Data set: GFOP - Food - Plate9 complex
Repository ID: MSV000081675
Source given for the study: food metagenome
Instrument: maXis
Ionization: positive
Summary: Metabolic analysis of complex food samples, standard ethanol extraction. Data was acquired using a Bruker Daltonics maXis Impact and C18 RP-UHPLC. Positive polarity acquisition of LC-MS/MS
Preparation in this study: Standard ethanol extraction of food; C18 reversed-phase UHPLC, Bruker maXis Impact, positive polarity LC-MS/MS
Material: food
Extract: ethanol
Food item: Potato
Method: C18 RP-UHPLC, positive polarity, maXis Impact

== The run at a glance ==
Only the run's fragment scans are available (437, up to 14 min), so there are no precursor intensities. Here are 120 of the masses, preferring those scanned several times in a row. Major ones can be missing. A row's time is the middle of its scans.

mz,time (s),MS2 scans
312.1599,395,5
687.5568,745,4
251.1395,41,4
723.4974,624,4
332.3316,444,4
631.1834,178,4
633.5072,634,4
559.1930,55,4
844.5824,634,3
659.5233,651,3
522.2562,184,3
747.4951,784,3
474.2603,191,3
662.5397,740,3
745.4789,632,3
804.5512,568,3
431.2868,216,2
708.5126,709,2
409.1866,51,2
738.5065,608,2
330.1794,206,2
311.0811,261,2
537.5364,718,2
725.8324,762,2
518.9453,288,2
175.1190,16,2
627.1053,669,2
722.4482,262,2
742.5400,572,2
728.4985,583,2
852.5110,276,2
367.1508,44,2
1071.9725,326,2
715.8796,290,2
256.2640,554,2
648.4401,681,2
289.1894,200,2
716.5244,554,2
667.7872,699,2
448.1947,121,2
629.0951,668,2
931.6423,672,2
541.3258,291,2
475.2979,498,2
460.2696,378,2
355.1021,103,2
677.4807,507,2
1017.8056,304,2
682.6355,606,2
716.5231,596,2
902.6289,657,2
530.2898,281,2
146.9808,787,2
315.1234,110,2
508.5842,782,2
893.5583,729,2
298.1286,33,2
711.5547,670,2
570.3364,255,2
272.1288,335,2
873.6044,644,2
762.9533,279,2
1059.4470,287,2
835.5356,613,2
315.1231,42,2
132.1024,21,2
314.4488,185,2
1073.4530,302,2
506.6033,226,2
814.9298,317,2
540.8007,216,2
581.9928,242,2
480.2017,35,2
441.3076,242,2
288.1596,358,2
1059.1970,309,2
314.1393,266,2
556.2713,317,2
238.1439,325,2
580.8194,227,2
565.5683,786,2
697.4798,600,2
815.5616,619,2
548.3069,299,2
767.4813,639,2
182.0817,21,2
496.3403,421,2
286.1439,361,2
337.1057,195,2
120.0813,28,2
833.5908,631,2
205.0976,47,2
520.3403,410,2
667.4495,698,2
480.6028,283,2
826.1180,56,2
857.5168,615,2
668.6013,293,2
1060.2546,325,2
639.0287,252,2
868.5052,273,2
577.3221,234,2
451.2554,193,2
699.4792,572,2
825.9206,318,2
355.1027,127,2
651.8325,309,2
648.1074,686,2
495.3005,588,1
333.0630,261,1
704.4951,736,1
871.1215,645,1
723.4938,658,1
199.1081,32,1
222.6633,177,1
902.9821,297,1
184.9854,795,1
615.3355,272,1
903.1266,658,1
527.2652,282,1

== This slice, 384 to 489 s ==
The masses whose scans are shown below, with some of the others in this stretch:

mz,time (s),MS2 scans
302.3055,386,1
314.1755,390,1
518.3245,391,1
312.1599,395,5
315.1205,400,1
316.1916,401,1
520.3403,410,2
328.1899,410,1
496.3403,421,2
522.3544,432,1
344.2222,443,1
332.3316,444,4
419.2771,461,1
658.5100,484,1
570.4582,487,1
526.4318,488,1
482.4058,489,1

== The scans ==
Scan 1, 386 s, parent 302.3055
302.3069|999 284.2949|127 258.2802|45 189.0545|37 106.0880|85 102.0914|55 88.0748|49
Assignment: Ion formula C18H40NO2+; adduct and structure open. Confidence 1.00.
Peak formulas, by exact mass: 258.2802 C16H36NO+ (loss of C2H4O); 284.2949 C18H38NO+ (loss of H2O); 302.3069 precursor

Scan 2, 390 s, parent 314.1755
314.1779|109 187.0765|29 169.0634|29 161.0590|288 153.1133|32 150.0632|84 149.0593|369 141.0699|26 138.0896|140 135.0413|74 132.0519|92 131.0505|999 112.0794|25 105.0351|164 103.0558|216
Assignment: Ion formula C19H24NO3+; adduct and structure open. Confidence 0.98. Likely class: Benzodioxoles. This scan alone may not settle the call.
Peak formulas, by exact mass: 131.0505 C9H7O+; 149.0593 C9H9O2+; 314.1779 precursor

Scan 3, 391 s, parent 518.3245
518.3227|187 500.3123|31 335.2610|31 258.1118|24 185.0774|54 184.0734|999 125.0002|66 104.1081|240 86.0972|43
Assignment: Level 3: LPC 18:3 | C26H48NO7P | [M+H]+.
Peak formulas, by exact mass: 86.0972 C5H12N+; 104.1081 C5H14NO+; 125.0002 C2H6O4P+; 184.0734 C5H15NO4P+; 518.3227 precursor

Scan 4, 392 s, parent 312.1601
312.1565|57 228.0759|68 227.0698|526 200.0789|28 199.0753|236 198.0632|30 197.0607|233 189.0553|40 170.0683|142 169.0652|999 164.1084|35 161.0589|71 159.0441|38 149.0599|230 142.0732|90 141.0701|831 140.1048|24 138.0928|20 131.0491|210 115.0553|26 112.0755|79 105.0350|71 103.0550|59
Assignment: Ion formula C19H22NO3+; adduct and structure open. Confidence 1.00. Likely class: Benzodioxoles.
Peak formulas, by exact mass: 103.0550 C8H7+; 112.0755 C6H10NO+; 131.0491 C9H7O+; 141.0701 C11H9+; 149.0599 C9H9O2+; 169.0652 C12H9O+; 189.0553 C11H9O3+; 197.0607 C13H9O2+; 199.0753 C13H11O2+

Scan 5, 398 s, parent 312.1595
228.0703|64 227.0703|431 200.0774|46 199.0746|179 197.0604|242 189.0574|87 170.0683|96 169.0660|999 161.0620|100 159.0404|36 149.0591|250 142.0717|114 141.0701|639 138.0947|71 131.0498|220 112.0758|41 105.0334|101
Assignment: Ion formula C19H22NO3+; adduct and structure open. Confidence 1.00. Likely class: Benzodioxoles.
Peak formulas, by exact mass: 105.0334 C7H5O+; 112.0758 C6H10NO+; 131.0498 C9H7O+; 141.0701 C11H9+; 169.0660 C12H9O+; 197.0604 C13H9O2+; 227.0703 C14H11O3+ (loss of C5H11N)

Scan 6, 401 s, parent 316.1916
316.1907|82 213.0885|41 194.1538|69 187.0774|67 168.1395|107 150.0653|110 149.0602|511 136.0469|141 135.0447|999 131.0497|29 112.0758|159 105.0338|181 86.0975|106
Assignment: [M+H]+ of C19H25NO3, probably piperettine, O=C(CCCCC=Cc1ccc2c(c1)OCO2)N1CCCCC1. Confidence 0.78. Likely class: Benzodioxoles.
Candidates for C19H25NO3 [M+H]+, with the chance of each: 78% piperettine, O=C(CCCCC=Cc1ccc2c(c1)OCO2)N1CCCCC1; 22% other
Peak formulas, by exact mass: 86.0975 C5H12N+ (*N1CCCCC1); 105.0338 C7H5O+; 112.0758 C6H10NO+ (*C(=O)N1CCCCC1); 135.0447 C8H7O2+; 149.0602 C9H9O2+ (*C=Cc1ccc2c(c1)OCO2); 168.1395 C10H18NO+ (*CCCCC(=O)N1CCCCC1); 194.1538 C12H20NO+ (*C=CCCCCC(=O)N1CCCCC1); 316.1907 precursor

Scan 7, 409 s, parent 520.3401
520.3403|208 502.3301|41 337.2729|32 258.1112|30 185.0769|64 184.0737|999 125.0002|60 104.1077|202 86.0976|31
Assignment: Lipid: LPC 18:2 (C26H50NO7P, [M+H]+).
Peak formulas, by exact mass: 104.1077 C5H14NO+; 125.0002 C2H6O4P+; 184.0737 C5H15NO4P+; 502.3301 C26H49NO6P+ (loss of H2O); 520.3403 precursor

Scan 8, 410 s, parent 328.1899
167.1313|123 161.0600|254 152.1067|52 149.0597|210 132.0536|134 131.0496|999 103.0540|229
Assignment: Ion formula C20H26NO3+; adduct and structure open. Confidence 1.00. Likely class: Benzodioxoles.
Peak formulas, by exact mass: 103.0540 C8H7+; 131.0496 C9H7O+; 149.0597 C9H9O2+; 152.1067 C9H14NO+; 161.0600 C10H9O2+

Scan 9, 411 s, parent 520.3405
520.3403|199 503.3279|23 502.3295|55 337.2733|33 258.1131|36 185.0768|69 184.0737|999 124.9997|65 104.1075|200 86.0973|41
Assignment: lysophosphatidylcholine; LPC 18:2; C26H50NO7P; [M+H]+.
Peak formulas, by exact mass: 86.0973 C5H12N+; 104.1075 C5H14NO+; 124.9997 C2H6O4P+; 184.0737 C5H15NO4P+; 502.3295 C26H49NO6P+ (loss of H2O); 520.3403 precursor

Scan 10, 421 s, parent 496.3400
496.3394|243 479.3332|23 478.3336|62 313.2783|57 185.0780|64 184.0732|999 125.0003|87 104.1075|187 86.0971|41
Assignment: [M+H]+ of LPC 16:0, C24H50NO7P (rule-based lipid annotation).
Peak formulas, by exact mass: 86.0971 C5H12N+; 104.1075 C5H14NO+; 125.0003 C2H6O4P+; 184.0732 C5H15NO4P+; 496.3394 precursor

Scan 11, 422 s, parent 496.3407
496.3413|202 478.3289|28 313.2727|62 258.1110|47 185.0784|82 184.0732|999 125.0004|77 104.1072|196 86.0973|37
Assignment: LPC 16:0, C24H50NO7P, [M+H]+; lysophosphatidylcholine by its class-specific fragments.
Peak formulas, by exact mass: 104.1072 C5H14NO+; 125.0004 C2H6O4P+; 184.0732 C5H15NO4P+; 258.1110 C8H21NO6P+; 496.3413 precursor

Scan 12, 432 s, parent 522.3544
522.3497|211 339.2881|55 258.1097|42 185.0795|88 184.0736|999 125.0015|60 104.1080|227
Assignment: Lipid: LPC 18:1 (C26H52NO7P, [M+H]+).
Peak formulas, by exact mass: 104.1080 C5H14NO+; 184.0736 C5H15NO4P+; 258.1097 C8H21NO6P+

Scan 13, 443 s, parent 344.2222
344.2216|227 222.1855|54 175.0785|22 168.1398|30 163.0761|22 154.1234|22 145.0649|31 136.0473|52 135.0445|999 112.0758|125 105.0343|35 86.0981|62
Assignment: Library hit: Piperolein B; C21H29NO3; [M+H]+; O=C(CCCCCCC=Cc1ccc2c(c1)OCO2)N1CCCCC1. (Organoheterocyclic compounds / Benzodioxoles).
Peak formulas, by exact mass: 112.0758 C6H10NO+ (*C(=O)N1CCCCC1); 135.0445 C8H7O2+; 145.0649 C10H9O+; 154.1234 C9H16NO+ (*CCCC(=O)N1CCCCC1); 222.1855 C14H24NO+ (*C=CCCCCCCC(=O)N1CCCCC1); 344.2216 precursor

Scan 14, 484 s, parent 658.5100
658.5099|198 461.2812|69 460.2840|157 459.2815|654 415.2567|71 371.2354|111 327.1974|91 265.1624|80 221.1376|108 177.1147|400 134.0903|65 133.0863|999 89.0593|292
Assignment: Ion formula C33H72NO11+; adduct and structure open. Confidence 0.92. Likely class: Organooxygen compounds.
Peak formulas, by exact mass: 89.0593 C4H9O2+; 133.0863 C6H13O3+; 177.1147 C11H15NO+•; 327.1974 C21H27O3+; 415.2567 C18H39O10+; 459.2815 C20H43O11+; 658.5099 precursor

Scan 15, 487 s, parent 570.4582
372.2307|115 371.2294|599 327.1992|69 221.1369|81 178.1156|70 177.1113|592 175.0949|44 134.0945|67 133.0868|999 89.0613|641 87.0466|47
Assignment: Ion C29H64NO9+, likely [M+NH4]+ of C29H60O9; structure open. Confidence 0.86. Likely class: Organooxygen compounds. This scan alone may not settle the call.
Candidates for C29H60O9 [M+NH4]+, with the chance of each: 22% CCCCCCCCCCCC(C)OCCOCCOCCOCCOCCOCCOCCOCCO; 15% CCCCCCCCCCCCCOCCOCCOCCOCCOCCOCCOCCOCCO; 63% other
Peak formulas, by exact mass: 133.0868 C6H13O3+; 371.2294 C16H35O9+

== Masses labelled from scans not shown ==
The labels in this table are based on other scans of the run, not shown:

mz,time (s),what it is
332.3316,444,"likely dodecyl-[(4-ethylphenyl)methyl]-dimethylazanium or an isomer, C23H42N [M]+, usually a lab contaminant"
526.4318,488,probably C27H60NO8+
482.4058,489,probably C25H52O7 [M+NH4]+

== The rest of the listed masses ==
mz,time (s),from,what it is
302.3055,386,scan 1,C18H40NO2+
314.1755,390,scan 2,probably C19H24NO3+
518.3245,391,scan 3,"LPC 18:3, C26H48NO7P [M+H]+"
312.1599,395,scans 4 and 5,C19H22NO3+
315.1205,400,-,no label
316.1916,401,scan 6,"likely piperettine, C19H25NO3 [M+H]+"
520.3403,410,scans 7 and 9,"LPC 18:2, C26H50NO7P [M+H]+"
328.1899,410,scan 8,C20H26NO3+
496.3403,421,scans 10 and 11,"LPC 16:0, C24H50NO7P [M+H]+"
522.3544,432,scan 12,"LPC 18:1, C26H52NO7P [M+H]+"
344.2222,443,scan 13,"putatively Piperolein B, C21H29NO3 [M+H]+"
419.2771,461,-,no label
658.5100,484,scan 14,C33H72NO11+
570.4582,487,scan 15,probably C29H60O9 [M+NH4]+